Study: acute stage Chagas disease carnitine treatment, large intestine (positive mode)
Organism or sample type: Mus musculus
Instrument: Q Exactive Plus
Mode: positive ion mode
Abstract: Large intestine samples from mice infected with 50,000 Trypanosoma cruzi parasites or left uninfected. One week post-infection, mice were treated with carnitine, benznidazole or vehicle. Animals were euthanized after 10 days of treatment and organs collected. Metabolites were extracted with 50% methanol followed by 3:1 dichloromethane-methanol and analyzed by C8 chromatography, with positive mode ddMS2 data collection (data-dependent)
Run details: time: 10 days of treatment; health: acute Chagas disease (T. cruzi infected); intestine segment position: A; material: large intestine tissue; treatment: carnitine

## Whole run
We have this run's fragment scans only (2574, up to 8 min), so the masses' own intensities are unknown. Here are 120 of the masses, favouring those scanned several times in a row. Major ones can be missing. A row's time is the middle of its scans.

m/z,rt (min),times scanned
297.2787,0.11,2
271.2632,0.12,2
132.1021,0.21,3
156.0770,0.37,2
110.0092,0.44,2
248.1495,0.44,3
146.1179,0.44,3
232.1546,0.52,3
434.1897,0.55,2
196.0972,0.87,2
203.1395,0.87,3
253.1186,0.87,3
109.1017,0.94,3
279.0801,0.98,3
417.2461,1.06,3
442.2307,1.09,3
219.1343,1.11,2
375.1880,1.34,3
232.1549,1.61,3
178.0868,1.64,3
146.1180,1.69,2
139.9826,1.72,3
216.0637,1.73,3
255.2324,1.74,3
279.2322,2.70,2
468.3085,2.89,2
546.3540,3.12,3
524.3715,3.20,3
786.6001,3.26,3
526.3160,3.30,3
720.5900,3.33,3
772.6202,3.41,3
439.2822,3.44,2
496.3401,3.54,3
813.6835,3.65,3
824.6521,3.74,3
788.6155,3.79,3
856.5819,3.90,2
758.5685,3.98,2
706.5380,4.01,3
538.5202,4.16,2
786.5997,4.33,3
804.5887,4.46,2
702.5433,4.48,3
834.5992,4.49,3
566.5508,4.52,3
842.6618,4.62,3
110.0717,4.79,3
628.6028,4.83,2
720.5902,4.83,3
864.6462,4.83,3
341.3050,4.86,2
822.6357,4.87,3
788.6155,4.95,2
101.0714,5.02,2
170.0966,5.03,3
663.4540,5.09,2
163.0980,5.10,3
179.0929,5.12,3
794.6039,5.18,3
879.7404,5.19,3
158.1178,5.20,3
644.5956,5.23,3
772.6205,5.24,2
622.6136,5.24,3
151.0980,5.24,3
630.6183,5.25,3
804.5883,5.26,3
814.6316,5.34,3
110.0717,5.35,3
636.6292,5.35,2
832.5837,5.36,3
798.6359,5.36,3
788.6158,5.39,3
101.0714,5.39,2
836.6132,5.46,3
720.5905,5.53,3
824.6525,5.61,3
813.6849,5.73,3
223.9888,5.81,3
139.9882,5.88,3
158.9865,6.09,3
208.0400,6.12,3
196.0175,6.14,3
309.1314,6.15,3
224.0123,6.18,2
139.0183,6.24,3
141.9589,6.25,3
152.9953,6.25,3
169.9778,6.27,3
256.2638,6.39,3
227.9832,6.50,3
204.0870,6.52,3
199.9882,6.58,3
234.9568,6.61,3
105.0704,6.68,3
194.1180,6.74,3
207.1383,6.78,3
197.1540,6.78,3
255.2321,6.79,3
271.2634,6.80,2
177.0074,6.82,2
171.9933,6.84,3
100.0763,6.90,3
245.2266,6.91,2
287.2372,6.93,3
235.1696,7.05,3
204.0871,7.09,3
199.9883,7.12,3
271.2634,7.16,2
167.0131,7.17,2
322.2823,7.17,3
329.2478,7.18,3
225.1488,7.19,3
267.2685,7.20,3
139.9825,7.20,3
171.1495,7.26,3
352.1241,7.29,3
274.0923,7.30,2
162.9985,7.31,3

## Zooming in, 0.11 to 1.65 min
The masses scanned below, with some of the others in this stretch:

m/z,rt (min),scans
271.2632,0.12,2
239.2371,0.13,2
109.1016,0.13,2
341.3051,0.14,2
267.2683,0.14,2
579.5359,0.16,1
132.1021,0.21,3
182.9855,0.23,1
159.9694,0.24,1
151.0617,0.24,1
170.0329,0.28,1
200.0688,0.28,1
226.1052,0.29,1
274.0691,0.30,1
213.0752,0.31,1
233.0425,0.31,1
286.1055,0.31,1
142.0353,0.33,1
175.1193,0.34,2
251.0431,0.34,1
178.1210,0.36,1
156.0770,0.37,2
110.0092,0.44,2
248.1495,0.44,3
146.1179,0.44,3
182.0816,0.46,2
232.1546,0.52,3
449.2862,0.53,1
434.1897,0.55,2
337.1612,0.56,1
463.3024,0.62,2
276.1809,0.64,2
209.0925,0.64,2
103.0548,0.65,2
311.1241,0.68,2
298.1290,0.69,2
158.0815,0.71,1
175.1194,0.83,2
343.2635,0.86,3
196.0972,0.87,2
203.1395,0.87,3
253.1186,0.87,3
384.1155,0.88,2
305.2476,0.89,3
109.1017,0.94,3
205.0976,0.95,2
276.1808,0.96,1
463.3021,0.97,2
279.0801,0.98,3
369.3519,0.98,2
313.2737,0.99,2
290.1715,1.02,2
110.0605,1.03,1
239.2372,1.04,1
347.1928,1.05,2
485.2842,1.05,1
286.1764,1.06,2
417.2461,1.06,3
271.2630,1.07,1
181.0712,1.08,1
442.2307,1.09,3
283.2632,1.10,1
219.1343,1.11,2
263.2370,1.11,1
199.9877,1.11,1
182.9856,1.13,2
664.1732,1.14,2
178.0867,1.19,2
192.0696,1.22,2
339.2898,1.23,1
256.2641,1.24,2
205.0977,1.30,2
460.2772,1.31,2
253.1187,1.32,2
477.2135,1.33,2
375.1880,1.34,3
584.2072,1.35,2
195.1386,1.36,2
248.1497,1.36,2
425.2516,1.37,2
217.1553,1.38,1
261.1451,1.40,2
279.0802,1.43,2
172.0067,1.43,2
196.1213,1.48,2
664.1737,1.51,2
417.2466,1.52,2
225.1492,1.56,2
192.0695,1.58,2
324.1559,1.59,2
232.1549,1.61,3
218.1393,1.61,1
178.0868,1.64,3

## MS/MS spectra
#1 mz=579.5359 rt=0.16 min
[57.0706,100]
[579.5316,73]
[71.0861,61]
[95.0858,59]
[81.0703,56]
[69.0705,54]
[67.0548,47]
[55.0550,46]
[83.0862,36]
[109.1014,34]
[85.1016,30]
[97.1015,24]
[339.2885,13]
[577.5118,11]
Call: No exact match. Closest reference: DG 34:1 ([M+H-H2O]+ 577.5190), shifted by +2.0157 (+H2). (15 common, 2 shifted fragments) Ion formula C37H71O4+. Suggests two more hydrogens (a reduced form). The scaffold is a hypothesis.
Fragment ions: 55.0550 C4H7+ | 57.0706 C4H9+ | 67.0548 C5H7+ | 69.0705 C5H9+ | 71.0861 C5H11+ | 81.0703 C6H9+ | 83.0862 C6H11+ | 85.1016 C6H13+ | 95.0858 C7H11+ | 97.1015 C7H13+ | 109.1014 C8H13+ | 579.5316 C37H71O4+ precursor

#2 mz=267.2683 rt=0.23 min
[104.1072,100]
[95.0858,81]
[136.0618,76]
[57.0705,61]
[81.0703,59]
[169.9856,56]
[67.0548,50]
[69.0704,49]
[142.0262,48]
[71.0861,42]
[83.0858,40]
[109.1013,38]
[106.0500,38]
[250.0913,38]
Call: By mass alone: 109.1013 C8H13+, 95.0858 C7H11+, 83.0858 C6H11+, 81.0703 C6H9+, 71.0861 C5H11+, 69.0704 C5H9+, 67.0548 C5H7+, 57.0705 C4H9+. No confident formula. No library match.

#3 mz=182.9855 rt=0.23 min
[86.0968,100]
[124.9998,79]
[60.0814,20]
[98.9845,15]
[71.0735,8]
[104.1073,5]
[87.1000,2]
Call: Likely iron adduct ion: FeC5H7N2O2+. A better scan would help confirm this.

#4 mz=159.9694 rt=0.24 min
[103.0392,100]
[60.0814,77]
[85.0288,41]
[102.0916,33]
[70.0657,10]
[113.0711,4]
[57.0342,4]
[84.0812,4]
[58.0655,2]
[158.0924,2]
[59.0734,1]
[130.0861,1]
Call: Reads as inorganic or metal-containing ion. A better scan would help confirm this.

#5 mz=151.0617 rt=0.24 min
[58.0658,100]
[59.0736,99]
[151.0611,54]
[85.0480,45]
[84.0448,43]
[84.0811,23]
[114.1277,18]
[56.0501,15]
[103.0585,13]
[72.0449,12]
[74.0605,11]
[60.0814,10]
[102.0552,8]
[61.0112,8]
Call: Ion formula probably C6H7N4O+. A better scan would help confirm this. Some main peaks are unassigned, so the spectrum may be mixed.

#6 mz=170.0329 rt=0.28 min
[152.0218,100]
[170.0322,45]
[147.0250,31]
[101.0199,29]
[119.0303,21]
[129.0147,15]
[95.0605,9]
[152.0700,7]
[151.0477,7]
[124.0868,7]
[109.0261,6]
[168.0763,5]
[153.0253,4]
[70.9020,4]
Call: [M+K]+ of C4H9N3O2, probably Creatine, CN(CC(=O)O)C(=N)N. This ion alone may not settle the call.
Fragment ions: 152.0218 C4H7KN3O+ | 170.0322 C4H9KN3O2+ precursor

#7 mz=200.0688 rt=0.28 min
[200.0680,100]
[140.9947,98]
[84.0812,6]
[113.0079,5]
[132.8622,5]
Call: C7H15KNO3+; most likely C7H15NO3 as [M+K]+. No structure assigned. This ion alone may not settle the call.
Fragment ions: 84.0812 C5H10N+ | 140.9947 C4H6KO3+ | 200.0680 C7H15KNO3+ precursor

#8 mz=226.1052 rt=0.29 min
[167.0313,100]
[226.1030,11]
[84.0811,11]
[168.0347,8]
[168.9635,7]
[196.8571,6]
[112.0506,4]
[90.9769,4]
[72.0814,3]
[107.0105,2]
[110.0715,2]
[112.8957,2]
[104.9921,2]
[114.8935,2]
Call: Tentatively Acetylcarnitine, CC(=O)OC(CC(=O)O)C[N+](C)(C)C (C9H17NO4, [M+Na]+).
Fragment ions: 84.0811 C5H10N+ | 167.0313 C6H8NaO4+ | 226.1030 C9H17NNaO4+ precursor
Candidates for C9H18NO4 [M+Na]+, with the chance of each: Acetylcarnitine, CC(=O)OC(CC(=O)O)C[N+](C)(C)C: 50% | something else: 50%

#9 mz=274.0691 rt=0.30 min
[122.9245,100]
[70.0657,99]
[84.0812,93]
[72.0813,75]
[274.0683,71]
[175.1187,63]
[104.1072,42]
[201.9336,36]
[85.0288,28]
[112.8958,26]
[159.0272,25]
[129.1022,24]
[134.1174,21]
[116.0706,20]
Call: By mass alone: 134.1174 C6H16NO2+, 116.0706 C5H10NO2+, 104.1072 C5H14NO+, 85.0288 C4H5O2+, 84.0812 C5H10N+, 72.0813 C4H10N+, 70.0657 C4H8N+. Possible markers: 104.1072 (choline), 84.0812 (lysine or pipecolate immonium), 70.0657 (proline immonium). No confident formula. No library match.

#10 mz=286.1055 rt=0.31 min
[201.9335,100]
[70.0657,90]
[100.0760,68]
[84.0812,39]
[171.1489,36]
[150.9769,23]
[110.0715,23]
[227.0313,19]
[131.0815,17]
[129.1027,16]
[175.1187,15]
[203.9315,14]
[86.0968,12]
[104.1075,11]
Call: Losses from the precursor: C3H9N to 227.0313. By mass alone: 131.0815 C5H11N2O2+, 129.1027 C6H13N2O+, 110.0715 C5H8N3+, 104.1075 C5H14NO+, 100.0760 C5H10NO+, 86.0968 C5H12N+, 84.0812 C5H10N+, 70.0657 C4H8N+. Possible markers: 110.0715 (histidine immonium), 84.0812 (lysine or pipecolate immonium), 70.0657 (proline immonium). No confident formula. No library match.

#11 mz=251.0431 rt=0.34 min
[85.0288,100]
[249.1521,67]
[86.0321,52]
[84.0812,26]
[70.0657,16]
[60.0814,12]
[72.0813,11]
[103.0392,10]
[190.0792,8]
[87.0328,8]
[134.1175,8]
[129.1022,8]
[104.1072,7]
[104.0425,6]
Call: By mass alone: 103.0392 C4H7O3+, 85.0288 C4H5O2+, 84.0812 C5H10N+, 72.0813 C4H10N+, 70.0657 C4H8N+, 60.0814 C3H10N+. Possible markers: 85.0288 (the acylcarnitine marker), 84.0812 (lysine or pipecolate immonium), 70.0657 (proline immonium). No confident formula. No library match.

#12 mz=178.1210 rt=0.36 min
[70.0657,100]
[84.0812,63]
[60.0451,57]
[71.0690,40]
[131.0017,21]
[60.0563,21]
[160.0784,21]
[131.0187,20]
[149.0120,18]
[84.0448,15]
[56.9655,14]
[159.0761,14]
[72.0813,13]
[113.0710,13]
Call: By mass alone: 84.0812 C5H10N+, 84.0448 C4H6NO+, 72.0813 C4H10N+, 70.0657 C4H8N+, 60.0451 C2H6NO+. Possible markers: 84.0812 (lysine or pipecolate immonium), 70.0657 (proline immonium). No confident formula. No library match.

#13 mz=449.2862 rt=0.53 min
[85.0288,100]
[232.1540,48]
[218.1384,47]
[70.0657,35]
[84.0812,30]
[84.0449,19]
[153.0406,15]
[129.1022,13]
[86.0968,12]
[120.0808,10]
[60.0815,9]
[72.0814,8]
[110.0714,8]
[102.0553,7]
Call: By mass alone: 120.0808 C8H10N+, 110.0714 C5H8N3+, 102.0553 C4H8NO2+, 86.0968 C5H12N+, 85.0288 C4H5O2+, 84.0812 C5H10N+, 84.0449 C4H6NO+, 72.0814 C4H10N+, 70.0657 C4H8N+, 60.0815 C3H10N+. Possible markers: 85.0288 (the acylcarnitine marker), 84.0812 (lysine or pipecolate immonium), 84.0449 (glutamate or glutamine fragment). Tentative formulas, best first: C21H41N2O8+, score 0.30. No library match.

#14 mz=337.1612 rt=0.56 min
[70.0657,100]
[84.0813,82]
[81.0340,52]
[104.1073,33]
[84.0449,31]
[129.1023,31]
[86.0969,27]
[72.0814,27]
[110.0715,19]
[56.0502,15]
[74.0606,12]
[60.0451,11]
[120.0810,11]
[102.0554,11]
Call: Tentative formulas, best first: C13H25N2O8+, score 0.58. If right, neutral C13H24N2O8, [M+H]+. Under C13H25N2O8+: fragment formulas: 129.1023 C6H13N2O+, 120.0810 C8H10N+, 104.1073 C5H14NO+, 102.0554 C4H8NO2+, 86.0969 C5H12N+, 84.0813 C5H10N+, 84.0449 C4H6NO+, 81.0340 C5H5O+, 74.0606 C3H8NO+, 72.0814 C4H10N+, 70.0657 C4H8N+, 60.0451 C2H6NO+, 56.0502 C3H6N+. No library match.

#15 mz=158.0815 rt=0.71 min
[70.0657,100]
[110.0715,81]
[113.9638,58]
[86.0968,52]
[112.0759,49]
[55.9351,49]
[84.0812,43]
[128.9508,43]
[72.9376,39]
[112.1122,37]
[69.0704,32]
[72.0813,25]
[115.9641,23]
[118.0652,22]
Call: Ion formula probably C7H12NO3+.

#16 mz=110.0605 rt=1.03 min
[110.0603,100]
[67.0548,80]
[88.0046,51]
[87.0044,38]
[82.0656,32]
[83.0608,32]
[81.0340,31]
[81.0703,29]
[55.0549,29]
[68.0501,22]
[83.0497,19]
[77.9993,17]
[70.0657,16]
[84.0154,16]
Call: Ion formula C6H8NO+; adduct and structure open. This ion alone may not settle the call.

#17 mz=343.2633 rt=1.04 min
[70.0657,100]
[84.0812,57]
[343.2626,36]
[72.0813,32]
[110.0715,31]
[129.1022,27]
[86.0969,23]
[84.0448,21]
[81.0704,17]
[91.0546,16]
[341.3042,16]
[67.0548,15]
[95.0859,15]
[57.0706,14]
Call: By mass alone: 110.0715 C5H8N3+, 95.0859 C7H11+, 91.0546 C7H7+, 86.0969 C5H12N+, 84.0812 C5H10N+, 84.0448 C4H6NO+, 81.0704 C6H9+, 72.0813 C4H10N+, 70.0657 C4H8N+, 67.0548 C5H7+, 57.0706 C4H9+. Possible markers: 110.0715 (histidine immonium), 91.0546 (benzyl or tropylium), 86.0969 (leucine or isoleucine immonium). No confident formula. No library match.

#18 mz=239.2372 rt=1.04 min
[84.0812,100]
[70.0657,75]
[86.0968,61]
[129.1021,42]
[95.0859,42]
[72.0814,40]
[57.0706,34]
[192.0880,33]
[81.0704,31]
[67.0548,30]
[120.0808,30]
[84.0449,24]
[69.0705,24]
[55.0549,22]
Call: By mass alone: 95.0859 C7H11+, 81.0704 C6H9+, 69.0705 C5H9+, 67.0548 C5H7+, 57.0706 C4H9+, 55.0549 C4H7+. No confident formula. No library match.

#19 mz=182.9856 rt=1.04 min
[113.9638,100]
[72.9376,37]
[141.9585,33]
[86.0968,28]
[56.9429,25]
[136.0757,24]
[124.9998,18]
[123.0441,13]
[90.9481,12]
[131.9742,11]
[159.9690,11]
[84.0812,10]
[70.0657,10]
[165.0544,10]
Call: Likely iron adduct ion: FeC5H7N2O2+.

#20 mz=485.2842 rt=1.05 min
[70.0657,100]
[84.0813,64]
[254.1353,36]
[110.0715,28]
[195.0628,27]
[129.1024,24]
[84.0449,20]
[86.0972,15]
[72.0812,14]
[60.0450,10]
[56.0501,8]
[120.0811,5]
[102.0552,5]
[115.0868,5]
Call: Ion formula probably C22H42N2NaO8+. This ion alone may not settle the call.
Fragment ions: 56.0501 C3H6N+ | 60.0450 C2H6NO+ | 70.0657 C4H8N+ | 72.0812 C4H10N+ | 84.0449 C4H6NO+ | 84.0813 C5H10N+ | 86.0972 C5H12N+ | 102.0552 C4H8NO2+ | 115.0868 C5H11N2O+ | 120.0811 C8H10N+ | 129.1024 C6H13N2O+ | 195.0628 C8H12NaO4+

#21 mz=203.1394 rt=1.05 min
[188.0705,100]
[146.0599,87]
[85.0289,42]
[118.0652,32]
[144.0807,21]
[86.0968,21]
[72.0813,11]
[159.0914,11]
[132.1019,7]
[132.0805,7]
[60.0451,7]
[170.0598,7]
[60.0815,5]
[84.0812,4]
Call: Ion formula probably C9H19N2O3+. Some main peaks are unassigned, so the spectrum may be mixed.

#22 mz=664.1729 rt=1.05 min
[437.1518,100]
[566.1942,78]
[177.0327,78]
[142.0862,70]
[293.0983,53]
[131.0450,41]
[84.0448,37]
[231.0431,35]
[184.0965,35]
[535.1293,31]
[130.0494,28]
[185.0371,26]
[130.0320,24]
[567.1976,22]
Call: Losses from the precursor: C5H7NO3 to 535.1293. By mass alone: 130.0494 C5H8NO3+, 84.0448 C4H6NO+. Possible markers: 84.0448 (glutamate or glutamine fragment). No confident formula. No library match.

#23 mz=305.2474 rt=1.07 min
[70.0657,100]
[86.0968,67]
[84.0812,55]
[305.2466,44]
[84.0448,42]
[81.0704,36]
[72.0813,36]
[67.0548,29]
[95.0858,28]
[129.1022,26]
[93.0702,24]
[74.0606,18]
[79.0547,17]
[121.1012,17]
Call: By mass alone: 121.1012 C9H13+, 95.0858 C7H11+, 93.0702 C7H9+, 86.0968 C5H12N+, 84.0812 C5H10N+, 84.0448 C4H6NO+, 81.0704 C6H9+, 79.0547 C6H7+, 74.0606 C3H8NO+, 72.0813 C4H10N+, 70.0657 C4H8N+, 67.0548 C5H7+. Possible markers: 86.0968 (leucine or isoleucine immonium), 84.0812 (lysine or pipecolate immonium), 84.0448 (glutamate or glutamine fragment). No confident formula. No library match.

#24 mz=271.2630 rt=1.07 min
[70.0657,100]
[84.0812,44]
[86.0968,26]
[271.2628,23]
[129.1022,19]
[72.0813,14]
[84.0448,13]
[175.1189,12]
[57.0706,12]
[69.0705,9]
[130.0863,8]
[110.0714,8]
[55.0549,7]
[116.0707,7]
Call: By mass alone: 70.0657 C4H8N+, 69.0705 C5H9+, 57.0706 C4H9+, 55.0549 C4H7+. Possible markers: 70.0657 (proline immonium). No confident formula. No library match.

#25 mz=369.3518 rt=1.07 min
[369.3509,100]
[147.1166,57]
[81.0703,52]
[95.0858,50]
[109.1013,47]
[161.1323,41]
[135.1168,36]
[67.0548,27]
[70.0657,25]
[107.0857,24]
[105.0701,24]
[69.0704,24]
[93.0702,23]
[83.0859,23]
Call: By mass alone: 161.1323 C12H17+, 147.1166 C11H15+, 135.1168 C10H15+, 109.1013 C8H13+, 107.0857 C8H11+, 105.0701 C8H9+, 95.0858 C7H11+, 93.0702 C7H9+, 83.0859 C6H11+, 81.0703 C6H9+, 70.0657 C4H8N+, 69.0704 C5H9+, 67.0548 C5H7+. Possible markers: 70.0657 (proline immonium). No confident formula. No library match.

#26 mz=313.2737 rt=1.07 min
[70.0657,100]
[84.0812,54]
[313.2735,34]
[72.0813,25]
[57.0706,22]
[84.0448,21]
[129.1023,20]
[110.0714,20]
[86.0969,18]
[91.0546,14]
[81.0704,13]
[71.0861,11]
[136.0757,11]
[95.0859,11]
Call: By mass alone: 110.0714 C5H8N3+, 95.0859 C7H11+, 91.0546 C7H7+, 86.0969 C5H12N+, 84.0812 C5H10N+, 84.0448 C4H6NO+, 81.0704 C6H9+, 72.0813 C4H10N+, 71.0861 C5H11+, 70.0657 C4H8N+, 57.0706 C4H9+. Possible markers: 110.0714 (histidine immonium), 86.0969 (leucine or isoleucine immonium), 84.0812 (lysine or pipecolate immonium). No confident formula. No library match.

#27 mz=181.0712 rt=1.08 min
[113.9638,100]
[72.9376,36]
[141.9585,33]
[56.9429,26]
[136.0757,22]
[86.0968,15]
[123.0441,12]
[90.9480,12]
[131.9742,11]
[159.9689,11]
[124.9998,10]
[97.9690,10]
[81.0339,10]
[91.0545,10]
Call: Ion formula probably C7H9N4O2+. This spectrum alone may not be enough to confirm it. Some main peaks are unassigned, so the spectrum may be mixed.

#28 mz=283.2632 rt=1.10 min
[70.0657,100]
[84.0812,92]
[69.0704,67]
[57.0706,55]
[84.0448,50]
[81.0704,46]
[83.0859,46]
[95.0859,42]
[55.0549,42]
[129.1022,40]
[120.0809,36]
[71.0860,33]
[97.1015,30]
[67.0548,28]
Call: By mass alone: 97.1015 C7H13+, 95.0859 C7H11+, 83.0859 C6H11+, 81.0704 C6H9+, 71.0860 C5H11+, 70.0657 C4H8N+, 69.0704 C5H9+, 67.0548 C5H7+, 57.0706 C4H9+, 55.0549 C4H7+. Possible markers: 70.0657 (proline immonium). No confident formula. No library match.

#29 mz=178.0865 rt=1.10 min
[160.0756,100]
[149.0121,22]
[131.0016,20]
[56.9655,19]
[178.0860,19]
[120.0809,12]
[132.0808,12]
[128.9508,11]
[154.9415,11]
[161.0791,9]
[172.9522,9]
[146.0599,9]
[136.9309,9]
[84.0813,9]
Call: [M+H]+ of C10H11NO2, probably 5-Hydroxytryptophol, OCCc1c[nH]c2ccc(O)cc12. Likely class: Indoles and derivatives.
Fragment ions: 120.0809 C8H10N+ | 132.0808 C9H10N+ | 146.0599 C9H8NO+ | 160.0756 C10H10NO+ | 178.0860 C10H12NO2+ precursor
Candidates for C10H11NO2 [M+H]+, with the chance of each: 5-Hydroxytryptophol, OCCc1c[nH]c2ccc(O)cc12: 86% | something else: 14%

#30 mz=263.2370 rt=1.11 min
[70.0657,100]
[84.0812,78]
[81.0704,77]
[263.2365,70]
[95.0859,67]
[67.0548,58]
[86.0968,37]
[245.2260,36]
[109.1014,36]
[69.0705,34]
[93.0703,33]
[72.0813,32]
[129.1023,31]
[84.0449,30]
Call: Losses from the precursor: H2O to 245.2260. By mass alone: 109.1014 C8H13+, 95.0859 C7H11+, 93.0703 C7H9+, 81.0704 C6H9+, 69.0705 C5H9+, 67.0548 C5H7+. No confident formula. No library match.

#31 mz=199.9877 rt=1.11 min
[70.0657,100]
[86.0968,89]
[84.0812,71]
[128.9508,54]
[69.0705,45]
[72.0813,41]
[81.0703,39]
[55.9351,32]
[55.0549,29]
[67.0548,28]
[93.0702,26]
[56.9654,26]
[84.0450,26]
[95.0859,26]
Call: Reads as inorganic or metal-containing ion. A better scan would help confirm this.

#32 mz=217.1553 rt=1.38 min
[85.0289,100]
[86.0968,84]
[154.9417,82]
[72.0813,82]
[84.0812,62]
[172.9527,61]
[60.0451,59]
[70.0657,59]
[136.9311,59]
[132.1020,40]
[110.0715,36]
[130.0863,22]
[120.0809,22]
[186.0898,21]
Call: Ion formula probably C10H21N2O3+. This spectrum alone may not be enough to confirm it.
Fragment ions: 60.0451 C2H6NO+ | 70.0657 C4H8N+ | 72.0813 C4H10N+ | 84.0812 C5H10N+ | 85.0289 C4H5O2+ | 86.0968 C5H12N+ | 120.0809 C8H10N+ | 130.0863 C6H12NO2+ | 132.1020 C6H14NO2+

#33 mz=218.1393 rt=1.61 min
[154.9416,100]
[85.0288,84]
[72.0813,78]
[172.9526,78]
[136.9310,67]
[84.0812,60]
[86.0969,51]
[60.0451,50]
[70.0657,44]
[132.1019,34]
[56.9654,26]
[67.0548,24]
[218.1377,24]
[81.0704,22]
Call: Ion formula probably C10H20NO4+.
Fragment ions: 60.0451 C2H6NO+ | 67.0548 C5H7+ | 70.0657 C4H8N+ | 72.0813 C4H10N+ | 81.0704 C6H9+ | 84.0812 C5H10N+ | 85.0288 C4H5O2+ | 86.0969 C5H12N+ | 132.1019 C6H14NO2+ | 218.1377 C10H20NO4+ precursor

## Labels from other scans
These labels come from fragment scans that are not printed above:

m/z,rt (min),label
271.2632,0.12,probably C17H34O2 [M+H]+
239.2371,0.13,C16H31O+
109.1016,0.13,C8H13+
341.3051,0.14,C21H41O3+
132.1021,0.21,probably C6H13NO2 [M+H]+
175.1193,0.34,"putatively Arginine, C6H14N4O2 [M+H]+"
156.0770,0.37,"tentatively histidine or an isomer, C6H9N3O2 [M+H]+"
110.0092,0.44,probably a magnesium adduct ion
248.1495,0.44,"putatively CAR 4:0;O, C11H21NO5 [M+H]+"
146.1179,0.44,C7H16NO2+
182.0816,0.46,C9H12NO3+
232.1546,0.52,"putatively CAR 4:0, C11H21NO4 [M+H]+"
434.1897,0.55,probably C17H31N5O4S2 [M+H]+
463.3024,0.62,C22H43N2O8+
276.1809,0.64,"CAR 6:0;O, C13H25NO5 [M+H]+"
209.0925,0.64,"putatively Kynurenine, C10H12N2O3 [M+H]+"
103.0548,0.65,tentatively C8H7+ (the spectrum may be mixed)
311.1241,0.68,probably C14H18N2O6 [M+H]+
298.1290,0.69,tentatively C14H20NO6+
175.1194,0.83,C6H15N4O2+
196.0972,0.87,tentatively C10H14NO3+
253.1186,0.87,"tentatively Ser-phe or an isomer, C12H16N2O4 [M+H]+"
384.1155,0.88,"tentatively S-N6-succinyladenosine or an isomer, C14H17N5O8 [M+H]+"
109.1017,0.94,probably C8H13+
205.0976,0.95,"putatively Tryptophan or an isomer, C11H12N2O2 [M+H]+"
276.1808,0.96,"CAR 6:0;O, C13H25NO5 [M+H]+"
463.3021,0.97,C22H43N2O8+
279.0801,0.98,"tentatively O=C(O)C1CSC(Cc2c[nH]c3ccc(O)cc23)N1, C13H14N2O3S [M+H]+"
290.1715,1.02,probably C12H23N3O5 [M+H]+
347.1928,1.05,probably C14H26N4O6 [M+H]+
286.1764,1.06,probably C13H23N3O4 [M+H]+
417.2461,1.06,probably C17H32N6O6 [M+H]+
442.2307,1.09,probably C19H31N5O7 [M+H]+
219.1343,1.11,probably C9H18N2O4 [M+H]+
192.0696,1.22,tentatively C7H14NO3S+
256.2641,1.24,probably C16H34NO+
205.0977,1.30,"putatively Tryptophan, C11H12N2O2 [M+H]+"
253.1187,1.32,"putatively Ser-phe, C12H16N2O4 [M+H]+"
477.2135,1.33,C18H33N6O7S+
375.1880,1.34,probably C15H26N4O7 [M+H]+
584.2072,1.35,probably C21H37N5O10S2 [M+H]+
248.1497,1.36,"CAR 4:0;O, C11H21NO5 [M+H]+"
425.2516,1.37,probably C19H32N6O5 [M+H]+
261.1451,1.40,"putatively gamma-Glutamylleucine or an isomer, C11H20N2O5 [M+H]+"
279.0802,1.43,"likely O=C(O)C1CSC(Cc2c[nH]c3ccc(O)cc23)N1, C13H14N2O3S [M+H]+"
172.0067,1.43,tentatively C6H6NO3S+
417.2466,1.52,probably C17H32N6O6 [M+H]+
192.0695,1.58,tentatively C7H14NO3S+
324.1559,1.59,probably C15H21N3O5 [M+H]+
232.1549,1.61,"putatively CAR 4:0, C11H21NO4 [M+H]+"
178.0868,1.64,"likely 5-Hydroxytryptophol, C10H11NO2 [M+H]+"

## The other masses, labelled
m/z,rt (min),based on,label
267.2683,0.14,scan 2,not assigned
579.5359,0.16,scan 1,C37H71O4+
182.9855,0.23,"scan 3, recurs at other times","probably an iron adduct ion (perhaps background, or a peak's tail)"
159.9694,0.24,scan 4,probably an inorganic or metal-containing ion
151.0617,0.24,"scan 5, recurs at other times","tentatively C6H7N4O+ (the spectrum may be mixed) (perhaps background, or a peak's tail)"
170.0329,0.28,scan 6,"likely Creatine, C4H9N3O2 [M+K]+"
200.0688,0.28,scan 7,probably C7H15NO3 [M+K]+
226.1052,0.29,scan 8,"tentatively Acetylcarnitine, C9H17NO4 [M+Na]+"
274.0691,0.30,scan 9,not assigned
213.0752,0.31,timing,probably [M+K]+ of the molecule that gives 175.1193 (putatively Arginine)
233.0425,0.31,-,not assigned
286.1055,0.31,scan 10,not assigned
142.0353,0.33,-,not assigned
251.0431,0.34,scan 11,not assigned
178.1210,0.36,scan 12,not assigned
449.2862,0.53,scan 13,not assigned
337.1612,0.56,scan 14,not assigned
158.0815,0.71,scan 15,tentatively C7H12NO3+
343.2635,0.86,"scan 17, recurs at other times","not assigned (perhaps background, or a peak's tail)"
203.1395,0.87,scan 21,tentatively C9H19N2O3+ (the spectrum may be mixed)
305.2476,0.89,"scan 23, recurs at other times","not assigned (perhaps background, or a peak's tail)"
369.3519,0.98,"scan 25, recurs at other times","not assigned (perhaps background, or a peak's tail)"
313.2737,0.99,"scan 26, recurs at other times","not assigned (perhaps background, or a peak's tail)"
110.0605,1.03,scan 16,probably C6H8NO+
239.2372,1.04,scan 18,not assigned
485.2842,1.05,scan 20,tentatively C22H42N2NaO8+
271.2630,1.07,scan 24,not assigned
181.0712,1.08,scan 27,tentatively C7H9N4O2+ (the spectrum may be mixed)
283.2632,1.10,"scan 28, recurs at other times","not assigned (perhaps background, or a peak's tail)"
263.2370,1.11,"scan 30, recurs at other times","not assigned (perhaps background, or a peak's tail)"
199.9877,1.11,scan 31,probably an inorganic or metal-containing ion
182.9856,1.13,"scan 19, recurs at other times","probably an iron adduct ion (perhaps background, or a peak's tail)"
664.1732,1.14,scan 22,not assigned
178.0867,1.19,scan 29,"likely 5-Hydroxytryptophol, C10H11NO2 [M+H]+"
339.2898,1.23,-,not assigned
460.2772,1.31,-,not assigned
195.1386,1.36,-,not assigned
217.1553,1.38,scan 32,tentatively C10H21N2O3+
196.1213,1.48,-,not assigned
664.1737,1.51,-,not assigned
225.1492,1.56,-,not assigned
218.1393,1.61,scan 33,tentatively C10H20NO4+

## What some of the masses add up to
- At 0.34 min, 2 masses probably come from one molecule, putatively Arginine (C6H14N4O2): 175.1193 [M+H]+ and 213.0752 [M+K]+.